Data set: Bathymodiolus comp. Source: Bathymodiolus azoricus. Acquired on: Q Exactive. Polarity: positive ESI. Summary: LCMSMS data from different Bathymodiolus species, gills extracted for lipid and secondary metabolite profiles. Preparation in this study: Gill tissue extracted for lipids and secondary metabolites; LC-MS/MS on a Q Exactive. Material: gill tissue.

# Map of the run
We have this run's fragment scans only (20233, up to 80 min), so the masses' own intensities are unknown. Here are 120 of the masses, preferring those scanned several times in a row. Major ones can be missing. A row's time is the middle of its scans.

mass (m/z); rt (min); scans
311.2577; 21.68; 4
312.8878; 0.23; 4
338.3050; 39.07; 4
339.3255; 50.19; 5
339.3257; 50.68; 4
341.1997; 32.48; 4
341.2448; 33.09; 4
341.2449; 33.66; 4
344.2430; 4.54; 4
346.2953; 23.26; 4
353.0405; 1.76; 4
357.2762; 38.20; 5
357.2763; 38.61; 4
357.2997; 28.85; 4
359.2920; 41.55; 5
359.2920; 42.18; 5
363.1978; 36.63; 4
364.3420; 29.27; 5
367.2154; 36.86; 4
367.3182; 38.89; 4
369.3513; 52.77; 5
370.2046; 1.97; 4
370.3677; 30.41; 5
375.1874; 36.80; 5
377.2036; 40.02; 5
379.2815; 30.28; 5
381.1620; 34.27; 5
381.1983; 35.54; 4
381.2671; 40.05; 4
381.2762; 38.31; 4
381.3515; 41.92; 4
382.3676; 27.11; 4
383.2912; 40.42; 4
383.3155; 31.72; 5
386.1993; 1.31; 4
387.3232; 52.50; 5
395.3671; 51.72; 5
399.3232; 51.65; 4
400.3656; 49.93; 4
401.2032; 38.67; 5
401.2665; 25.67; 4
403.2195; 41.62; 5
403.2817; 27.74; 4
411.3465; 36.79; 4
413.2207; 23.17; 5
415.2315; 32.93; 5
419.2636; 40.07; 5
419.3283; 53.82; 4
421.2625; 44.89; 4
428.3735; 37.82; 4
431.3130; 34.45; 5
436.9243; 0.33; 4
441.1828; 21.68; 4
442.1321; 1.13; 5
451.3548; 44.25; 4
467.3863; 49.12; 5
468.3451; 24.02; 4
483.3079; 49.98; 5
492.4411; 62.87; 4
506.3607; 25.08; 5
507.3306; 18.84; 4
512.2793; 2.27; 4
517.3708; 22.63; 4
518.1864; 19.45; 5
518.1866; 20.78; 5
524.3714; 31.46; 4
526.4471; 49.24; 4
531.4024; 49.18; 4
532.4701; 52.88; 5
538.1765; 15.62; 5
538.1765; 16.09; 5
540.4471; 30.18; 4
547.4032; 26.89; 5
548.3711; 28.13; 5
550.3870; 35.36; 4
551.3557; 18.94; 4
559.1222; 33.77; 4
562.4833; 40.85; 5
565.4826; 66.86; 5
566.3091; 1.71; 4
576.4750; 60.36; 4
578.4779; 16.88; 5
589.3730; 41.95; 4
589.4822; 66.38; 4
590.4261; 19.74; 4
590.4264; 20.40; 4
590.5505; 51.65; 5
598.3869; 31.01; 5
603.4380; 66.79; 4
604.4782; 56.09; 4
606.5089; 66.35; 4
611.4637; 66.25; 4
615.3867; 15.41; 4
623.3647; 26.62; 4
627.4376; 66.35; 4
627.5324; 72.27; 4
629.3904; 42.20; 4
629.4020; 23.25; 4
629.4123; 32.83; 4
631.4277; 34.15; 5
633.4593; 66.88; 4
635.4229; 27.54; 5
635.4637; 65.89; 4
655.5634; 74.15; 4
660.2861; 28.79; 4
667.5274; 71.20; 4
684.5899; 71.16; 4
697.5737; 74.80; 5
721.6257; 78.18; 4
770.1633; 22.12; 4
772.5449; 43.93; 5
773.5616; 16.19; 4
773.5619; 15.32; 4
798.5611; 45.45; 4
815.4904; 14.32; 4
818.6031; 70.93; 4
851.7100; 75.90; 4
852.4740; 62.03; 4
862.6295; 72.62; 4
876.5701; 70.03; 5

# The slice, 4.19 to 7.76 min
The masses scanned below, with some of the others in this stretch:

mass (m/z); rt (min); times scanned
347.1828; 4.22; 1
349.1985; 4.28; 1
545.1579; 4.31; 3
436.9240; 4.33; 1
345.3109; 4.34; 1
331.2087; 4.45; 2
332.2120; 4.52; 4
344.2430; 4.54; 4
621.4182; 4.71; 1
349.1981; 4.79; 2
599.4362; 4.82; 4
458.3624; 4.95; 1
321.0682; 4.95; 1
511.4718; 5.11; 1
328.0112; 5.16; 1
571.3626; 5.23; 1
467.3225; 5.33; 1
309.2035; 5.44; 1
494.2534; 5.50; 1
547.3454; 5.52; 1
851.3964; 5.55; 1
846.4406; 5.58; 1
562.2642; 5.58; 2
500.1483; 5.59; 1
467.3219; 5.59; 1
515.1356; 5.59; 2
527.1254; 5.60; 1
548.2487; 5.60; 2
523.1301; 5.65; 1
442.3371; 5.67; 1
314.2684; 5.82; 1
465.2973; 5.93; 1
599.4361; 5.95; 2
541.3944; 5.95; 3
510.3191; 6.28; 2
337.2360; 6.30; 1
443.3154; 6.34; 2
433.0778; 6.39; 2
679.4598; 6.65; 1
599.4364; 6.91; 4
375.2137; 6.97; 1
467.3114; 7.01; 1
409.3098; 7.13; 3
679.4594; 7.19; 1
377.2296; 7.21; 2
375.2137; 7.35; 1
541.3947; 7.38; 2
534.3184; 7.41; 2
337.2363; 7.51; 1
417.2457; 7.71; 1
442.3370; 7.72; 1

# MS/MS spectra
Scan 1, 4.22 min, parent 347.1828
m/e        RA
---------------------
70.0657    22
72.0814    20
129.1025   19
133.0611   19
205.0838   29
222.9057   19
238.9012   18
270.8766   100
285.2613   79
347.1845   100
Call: Fragments with one fitting formula: 129.1025 C6H13N2O+, 72.0814 C4H10N+, 70.0657 C4H8N+. Possible markers: 70.0657 (proline immonium).

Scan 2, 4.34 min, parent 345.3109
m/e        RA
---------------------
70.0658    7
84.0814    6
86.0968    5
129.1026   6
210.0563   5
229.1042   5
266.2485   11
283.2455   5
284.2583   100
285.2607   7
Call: Tentative formulas, best first: C19H41N2O3+ 0.59. Top candidate: [M+H]+ of C19H40N2O3. If C19H41N2O3+: fragment formulas: 284.2583 C17H34NO2+, 266.2485 C17H32NO+, 129.1026 C6H13N2O+, 86.0968 C5H12N+, 84.0814 C5H10N+, 70.0658 C4H8N+.

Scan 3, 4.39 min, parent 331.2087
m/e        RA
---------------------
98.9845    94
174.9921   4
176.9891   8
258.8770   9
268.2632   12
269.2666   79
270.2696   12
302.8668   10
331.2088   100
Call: Composition C15H32NaO6+; not identified further. This ion alone may not settle the call.

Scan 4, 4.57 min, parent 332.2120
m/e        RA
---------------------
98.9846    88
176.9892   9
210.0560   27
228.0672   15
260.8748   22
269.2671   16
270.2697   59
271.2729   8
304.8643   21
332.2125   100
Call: No annotation.

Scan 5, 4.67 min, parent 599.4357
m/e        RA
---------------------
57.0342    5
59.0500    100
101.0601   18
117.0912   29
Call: Tentatively CC(O)COC(C)COC(C)COC(C)COC(C)COCC(C)OCC(C)OCC(C)OCC(C)OCC(C)O or a related isomer (C30H62O11, [M+H]+). Class: Organooxygen compounds.
Peak assignments:
  117.0912: C6H13O2+
  101.0601: C5H9O2+
  59.0500: C3H7O+
  57.0342: C3H5O+

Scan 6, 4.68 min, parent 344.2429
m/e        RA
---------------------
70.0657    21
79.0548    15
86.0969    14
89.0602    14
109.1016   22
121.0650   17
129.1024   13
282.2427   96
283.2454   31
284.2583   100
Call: Tentatively N-Myristoyl Aspartic acid, CCCCCCCCCCCCCC(=O)NC(CC(=O)O)C(=O)O or a related isomer (C18H33NO5, [M+H]+).
Peak assignments:
  282.2427: C17H32NO2+ loss of CH2O3
  121.0650: C8H9O+
  109.1016: C8H13+
  86.0969: C5H12N+
  79.0548: C6H7+
  70.0657: C4H8N+
Chance of each structure for C18H33NO5 [M+H]+:
  N-Myristoyl Aspartic acid, CCCCCCCCCCCCCC(=O)NC(CC(=O)O)C(=O)O, p=0.23
  2-[carboxymethyl(tetradecanoyl)amino]acetic acid, CCCCCCCCCCCCCC(=O)N(CC(=O)O)CC(=O)O, p=0.06
  other, p=0.71

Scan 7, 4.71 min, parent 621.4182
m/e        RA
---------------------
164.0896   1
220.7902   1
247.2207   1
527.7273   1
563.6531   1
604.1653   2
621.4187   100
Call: Composition C30H62NaO11+; not identified further. This ion alone may not settle the call.

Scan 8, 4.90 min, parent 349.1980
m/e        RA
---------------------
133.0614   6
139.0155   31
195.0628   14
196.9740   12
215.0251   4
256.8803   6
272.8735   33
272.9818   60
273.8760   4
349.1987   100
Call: Unassigned.

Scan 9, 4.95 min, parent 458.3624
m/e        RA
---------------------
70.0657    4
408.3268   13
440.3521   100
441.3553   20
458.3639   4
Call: Tentative composition C29H48NO3+.
Peak assignments:
  458.3639: C29H48NO3+ (precursor)
  440.3521: C29H46NO2+ loss of H2O
  408.3268: C28H42NO+
  70.0657: C4H8N+

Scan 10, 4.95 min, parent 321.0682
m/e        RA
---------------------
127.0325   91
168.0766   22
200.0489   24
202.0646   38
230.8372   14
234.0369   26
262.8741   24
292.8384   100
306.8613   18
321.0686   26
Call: C10H17N4O4S2+; most likely C10H16N4O4S2 as [M+H]+. No structure assigned.
Peak assignments:
  321.0686: C10H17N4O4S2+ (precursor)
  234.0369: C7H12N3O2S2+ loss of C3H5NO2
  202.0646: C7H12N3O2S+ loss of C3H5NO2S
  200.0489: C7H10N3O2S+ loss of C3H7NO2S
  168.0766: C7H10N3O2+ loss of C3H7NO2S2
  127.0325: C5H7N2S+ loss of C5H10N2O4S
Chance of each structure for C10H16N4O4S2 [M+H]+:
  Cn1cnc(SSCC(N)C(=O)O)c1CC(N)C(=O)O (in silico), p=0.10
  other, p=0.90

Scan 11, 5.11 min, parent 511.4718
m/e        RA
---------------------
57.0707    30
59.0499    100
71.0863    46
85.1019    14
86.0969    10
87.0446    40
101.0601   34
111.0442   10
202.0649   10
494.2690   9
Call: Tentative composition C32H63O4+.
Peak assignments:
  111.0442: C6H7O2+
  101.0601: C5H9O2+
  87.0446: C4H7O2+
  85.1019: C6H13+
  71.0863: C5H11+
  59.0499: C3H7O+
  57.0707: C4H9+

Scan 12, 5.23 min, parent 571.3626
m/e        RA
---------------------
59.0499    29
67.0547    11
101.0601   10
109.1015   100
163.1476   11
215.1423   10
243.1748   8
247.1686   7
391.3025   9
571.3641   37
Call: Tentative composition C34H51O7+.
Peak assignments:
  571.3641: C34H51O7+ (precursor)
  243.1748: C17H23O+
  109.1015: C8H13+
  101.0601: C5H9O2+
  67.0547: C5H7+
  59.0499: C3H7O+

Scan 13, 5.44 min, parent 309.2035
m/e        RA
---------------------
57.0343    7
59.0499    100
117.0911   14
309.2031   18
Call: Tentative composition C16H30NaO4+. The call may need more than this one scan.
Peak assignments:
  309.2031: C16H30NaO4+ (precursor)
  117.0911: C6H13O2+ loss of C10H17NaO2
  59.0499: C3H7O+
  57.0343: C3H5O+
Chance of each structure for C16H30O4 [M+Na]+:
  3-butanoyloxydodecanoic acid, CCCCCCCCCC(CC(=O)O)OC(=O)CCC, p=0.28
  other, p=0.72

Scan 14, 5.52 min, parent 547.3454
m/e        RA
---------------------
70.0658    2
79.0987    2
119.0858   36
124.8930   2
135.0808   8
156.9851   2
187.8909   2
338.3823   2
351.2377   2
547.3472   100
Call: Tentative composition C26H52NaO10+. This ion alone may not settle the call.
Peak assignments:
  547.3472: C26H52NaO10+ (precursor)
  351.2377: C17H35O7+ loss of C9H17NaO3
  135.0808: C9H11O+
  119.0858: C9H11+

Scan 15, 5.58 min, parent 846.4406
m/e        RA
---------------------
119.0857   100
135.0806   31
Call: Fragments with one fitting formula: 135.0806 C9H11O+, 119.0857 C9H11+.

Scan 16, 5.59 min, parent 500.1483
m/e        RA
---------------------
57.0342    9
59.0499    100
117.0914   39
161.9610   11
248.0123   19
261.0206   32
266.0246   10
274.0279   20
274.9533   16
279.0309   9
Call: Fragments with one fitting formula: 117.0914 C6H13O2+, 59.0499 C3H7O+, 57.0342 C3H5O+.

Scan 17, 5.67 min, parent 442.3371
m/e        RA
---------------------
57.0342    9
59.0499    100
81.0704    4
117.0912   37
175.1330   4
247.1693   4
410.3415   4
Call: [M+NH4]+ of C21H44O8: PPG (7), CC(O)COC(C)COC(C)COC(C)COC(C)COC(C)COC(C)CO, or an isomer much like it.
Peak assignments:
  175.1330: C9H19O3+
  117.0912: C6H13O2+
  81.0704: C6H9+
  59.0499: C3H7O+
  57.0342: C3H5O+
Chance of each structure for C21H44O8 [M+NH4]+:
  PPG (7), CC(O)COC(C)COC(C)COC(C)COC(C)COC(C)COC(C)CO, p=0.33
  CC(O)COCC(C)OCC(C)OCC(C)OCC(C)OCC(C)OCC(C)O, p=0.06
  other, p=0.61

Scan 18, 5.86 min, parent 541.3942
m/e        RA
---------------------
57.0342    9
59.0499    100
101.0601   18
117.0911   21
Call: [M+H]+ of C27H56O10, probably PPG (9), CC(O)COC(C)COC(C)COC(C)COC(C)COC(C)COC(C)COC(C)COC(C)CO. Class: Organooxygen compounds.
Peak assignments:
  117.0911: C6H13O2+
  101.0601: C5H9O2+
  59.0499: C3H7O+
  57.0342: C3H5O+
Chance of each structure for C27H56O10 [M+H]+:
  PPG (9), CC(O)COC(C)COC(C)COC(C)COC(C)COC(C)COC(C)COC(C)COC(C)CO, p=0.71
  other, p=0.29

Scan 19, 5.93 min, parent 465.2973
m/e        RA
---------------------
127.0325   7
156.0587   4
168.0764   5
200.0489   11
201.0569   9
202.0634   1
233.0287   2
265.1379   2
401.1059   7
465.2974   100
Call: Not annotated.

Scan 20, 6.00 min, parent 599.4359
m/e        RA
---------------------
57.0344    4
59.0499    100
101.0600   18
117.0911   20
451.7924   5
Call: Tentatively CC(O)COC(C)COC(C)COC(C)COC(C)COCC(C)OCC(C)OCC(C)OCC(C)OCC(C)O or a related isomer (C30H62O11, [M+H]+).
Peak assignments:
  117.0911: C6H13O2+
  101.0600: C5H9O2+
  59.0499: C3H7O+
  57.0344: C3H5O+

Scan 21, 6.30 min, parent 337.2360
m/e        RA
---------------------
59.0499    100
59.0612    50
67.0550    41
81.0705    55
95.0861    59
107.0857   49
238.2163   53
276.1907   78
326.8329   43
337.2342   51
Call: Fragments with one fitting formula: 107.0857 C8H11+, 95.0861 C7H11+, 81.0705 C6H9+, 67.0550 C5H7+.

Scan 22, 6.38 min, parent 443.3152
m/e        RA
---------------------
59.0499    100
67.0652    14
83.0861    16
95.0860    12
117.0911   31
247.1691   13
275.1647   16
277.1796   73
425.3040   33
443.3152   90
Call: Composition C28H43O4+; not identified further.
Peak assignments:
  443.3152: C28H43O4+ (precursor)
  275.1647: C17H23O3+ loss of C11H20O
  247.1691: C16H23O2+ loss of C12H20O2
  117.0911: C6H13O2+
  95.0860: C7H11+
  83.0861: C6H11+
  59.0499: C3H7O+

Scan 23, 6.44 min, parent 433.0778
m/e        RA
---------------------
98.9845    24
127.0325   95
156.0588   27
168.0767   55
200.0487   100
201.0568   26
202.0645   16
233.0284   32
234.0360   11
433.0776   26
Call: C14H21N6O4S3+; most likely C14H20N6O4S3 as [M+H]+. No structure assigned.
Peak assignments:
  433.0776: C14H21N6O4S3+ (precursor)
  202.0645: C7H12N3O2S+
  200.0487: C7H10N3O2S+
  168.0767: C7H10N3O2+
  156.0588: C6H10N3S+
  127.0325: C5H7N2S+
Chance of each structure for C14H20N6O4S3 [M+H]+:
  Cn1cnc(SSSc2ncn(C)c2CC(N)C(=O)O)c1CC(N)C(=O)O (in silico), p=0.19
  other, p=0.81

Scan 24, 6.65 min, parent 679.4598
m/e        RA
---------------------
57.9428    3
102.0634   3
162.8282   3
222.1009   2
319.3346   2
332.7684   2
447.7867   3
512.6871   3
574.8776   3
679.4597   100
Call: Composition C33H68NaO12+; not identified further. This ion alone may not settle the call.

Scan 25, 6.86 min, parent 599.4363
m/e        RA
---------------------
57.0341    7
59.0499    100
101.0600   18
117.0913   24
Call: Tentatively CC(O)COC(C)COC(C)COC(C)COC(C)COCC(C)OCC(C)OCC(C)OCC(C)OCC(C)O or a related isomer (C30H62O11, [M+H]+).
Peak assignments:
  117.0913: C6H13O2+
  101.0600: C5H9O2+
  59.0499: C3H7O+
  57.0341: C3H5O+

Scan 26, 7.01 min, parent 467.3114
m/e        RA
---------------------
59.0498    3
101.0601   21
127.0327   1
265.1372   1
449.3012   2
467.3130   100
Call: Formula C25H42N2O6 ([M+H]+), rings plus double bonds: 6. No structure assigned.
Peak assignments:
  467.3130: C25H43N2O6+ (precursor)
  449.3012: C25H41N2O5+ loss of H2O
  101.0601: C5H9O2+
  59.0498: C3H7O+

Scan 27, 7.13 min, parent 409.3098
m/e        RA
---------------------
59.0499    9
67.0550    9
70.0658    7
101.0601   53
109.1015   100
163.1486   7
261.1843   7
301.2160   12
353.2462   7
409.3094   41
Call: Tentative composition C28H41O2+.
Peak assignments:
  409.3094: C28H41O2+ (precursor)
  301.2160: C20H29O2+ loss of C8H12
  163.1486: C12H19+
  109.1015: C8H13+
  101.0601: C5H9O2+
  67.0550: C5H7+
  59.0499: C3H7O+

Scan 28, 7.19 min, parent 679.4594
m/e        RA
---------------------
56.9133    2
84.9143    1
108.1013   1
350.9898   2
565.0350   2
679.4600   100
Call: Composition C33H68NaO12+; not identified further. This ion alone may not settle the call.

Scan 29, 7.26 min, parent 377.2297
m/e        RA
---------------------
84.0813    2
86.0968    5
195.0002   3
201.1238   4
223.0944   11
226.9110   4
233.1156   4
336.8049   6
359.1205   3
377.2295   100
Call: Fragments with one fitting formula: 86.0968 C5H12N+, 84.0813 C5H10N+. Possible markers: 86.0968 (leucine or isoleucine immonium), 84.0813 (lysine or pipecolate immonium).

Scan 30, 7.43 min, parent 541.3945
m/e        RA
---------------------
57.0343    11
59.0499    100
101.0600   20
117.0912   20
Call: [M+H]+ of C27H56O10, probably PPG (9), CC(O)COC(C)COC(C)COC(C)COC(C)COC(C)COC(C)COC(C)COC(C)CO.
Peak assignments:
  117.0912: C6H13O2+
  101.0600: C5H9O2+
  59.0499: C3H7O+
  57.0343: C3H5O+
Chance of each structure for C27H56O10 [M+H]+:
  PPG (9), CC(O)COC(C)COC(C)COC(C)COC(C)COC(C)COC(C)COC(C)COC(C)CO, p=0.71
  other, p=0.29

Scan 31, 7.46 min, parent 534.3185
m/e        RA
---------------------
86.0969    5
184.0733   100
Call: Probably PC 18:2, C26H48NO8P, as [M+H]+.
Peak assignments:
  184.0733: C5H15NO4P+
  86.0969: C5H12N+

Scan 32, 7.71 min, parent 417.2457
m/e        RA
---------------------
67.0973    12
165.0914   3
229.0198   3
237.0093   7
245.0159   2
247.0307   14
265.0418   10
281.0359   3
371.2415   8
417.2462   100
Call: Losses from the precursor: CH2O2 to 371.2415.

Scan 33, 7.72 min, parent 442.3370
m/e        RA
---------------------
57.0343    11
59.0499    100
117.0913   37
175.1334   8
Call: [M+NH4]+ of C21H44O8, probably PPG (7), CC(O)COC(C)COC(C)COC(C)COC(C)COC(C)COC(C)CO. Class: Organooxygen compounds.
Peak assignments:
  175.1334: C9H19O3+
  117.0913: C6H13O2+
  59.0499: C3H7O+
  57.0343: C3H5O+
Chance of each structure for C21H44O8 [M+NH4]+:
  PPG (7), CC(O)COC(C)COC(C)COC(C)COC(C)COC(C)COC(C)CO, p=0.84
  CC(O)COCC(C)OCC(C)OCC(C)OCC(C)OCC(C)OCC(C)O, p=0.03
  other, p=0.13

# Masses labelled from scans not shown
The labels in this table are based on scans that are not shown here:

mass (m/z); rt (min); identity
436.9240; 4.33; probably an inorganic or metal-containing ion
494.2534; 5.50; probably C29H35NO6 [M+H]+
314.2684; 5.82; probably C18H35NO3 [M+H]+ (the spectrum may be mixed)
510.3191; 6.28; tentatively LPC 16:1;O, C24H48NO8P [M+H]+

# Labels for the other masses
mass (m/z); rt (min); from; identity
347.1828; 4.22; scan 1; unknown
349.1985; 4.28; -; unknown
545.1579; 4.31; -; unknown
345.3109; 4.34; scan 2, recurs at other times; unknown (perhaps background, or a peak's tail)
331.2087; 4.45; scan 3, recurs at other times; probably C15H32NaO6+ (perhaps background, or a peak's tail)
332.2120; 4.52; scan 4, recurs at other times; unknown (perhaps background, or a peak's tail)
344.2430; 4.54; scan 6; tentatively N-Myristoyl Aspartic acid or an isomer, C18H33NO5 [M+H]+
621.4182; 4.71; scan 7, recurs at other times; probably C30H62NaO11+ (perhaps background, or a peak's tail)
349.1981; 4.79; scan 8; unknown
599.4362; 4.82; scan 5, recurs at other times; tentatively CC(O)COC(C)COC(C)COC(C)COC(C)COCC(C)OCC(C)OCC(C)OCC(C)OCC(C)O or an isomer, C30H62O11 [M+H]+, usually a lab contaminant (perhaps background, or a peak's tail)
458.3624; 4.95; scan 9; tentatively C29H48NO3+
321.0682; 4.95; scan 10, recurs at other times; probably C10H16N4O4S2 [M+H]+ (perhaps background, or a peak's tail)
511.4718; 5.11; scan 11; tentatively C32H63O4+
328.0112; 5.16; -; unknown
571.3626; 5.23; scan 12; tentatively C34H51O7+
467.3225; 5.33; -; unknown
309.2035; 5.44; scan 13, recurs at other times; tentatively C16H30NaO4+ (perhaps background, or a peak's tail)
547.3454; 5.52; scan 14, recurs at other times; tentatively C26H52NaO10+ (perhaps background, or a peak's tail)
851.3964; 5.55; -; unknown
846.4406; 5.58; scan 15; unknown
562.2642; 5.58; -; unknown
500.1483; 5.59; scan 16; unknown
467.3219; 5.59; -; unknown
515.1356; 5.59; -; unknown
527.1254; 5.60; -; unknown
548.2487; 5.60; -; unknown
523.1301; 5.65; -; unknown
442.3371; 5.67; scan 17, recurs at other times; PPG (7) or an isomer, C21H44O8 [M+NH4]+, usually a lab contaminant (perhaps background, or a peak's tail)
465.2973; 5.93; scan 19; unknown
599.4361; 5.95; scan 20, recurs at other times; tentatively CC(O)COC(C)COC(C)COC(C)COC(C)COCC(C)OCC(C)OCC(C)OCC(C)OCC(C)O or an isomer, C30H62O11 [M+H]+, usually a lab contaminant (perhaps background, or a peak's tail)
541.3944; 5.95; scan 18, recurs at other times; likely PPG (9), C27H56O10 [M+H]+, usually a lab contaminant (perhaps background, or a peak's tail)
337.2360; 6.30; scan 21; unknown
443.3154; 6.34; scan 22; C28H43O4+
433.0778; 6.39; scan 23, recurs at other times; probably C14H20N6O4S3 [M+H]+ (perhaps background, or a peak's tail)
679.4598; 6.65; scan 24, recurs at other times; probably C33H68NaO12+ (perhaps background, or a peak's tail)
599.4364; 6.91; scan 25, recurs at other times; tentatively CC(O)COC(C)COC(C)COC(C)COC(C)COCC(C)OCC(C)OCC(C)OCC(C)OCC(C)O or an isomer, C30H62O11 [M+H]+, usually a lab contaminant (perhaps background, or a peak's tail)
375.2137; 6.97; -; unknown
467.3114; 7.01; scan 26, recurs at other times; probably C25H42N2O6 [M+H]+ (perhaps background, or a peak's tail)
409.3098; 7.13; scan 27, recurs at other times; tentatively C28H41O2+ (perhaps background, or a peak's tail)
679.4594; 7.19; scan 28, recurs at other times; probably C33H68NaO12+ (perhaps background, or a peak's tail)
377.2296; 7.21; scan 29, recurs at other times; unknown (perhaps background, or a peak's tail)
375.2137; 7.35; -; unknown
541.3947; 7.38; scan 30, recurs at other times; likely PPG (9), C27H56O10 [M+H]+, usually a lab contaminant (perhaps background, or a peak's tail)
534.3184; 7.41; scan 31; likely PC 18:2, C26H48NO8P [M+H]+
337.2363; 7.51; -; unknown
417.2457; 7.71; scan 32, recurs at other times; unknown (perhaps background, or a peak's tail)
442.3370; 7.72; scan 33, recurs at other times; likely PPG (7), C21H44O8 [M+NH4]+, usually a lab contaminant (perhaps background, or a peak's tail)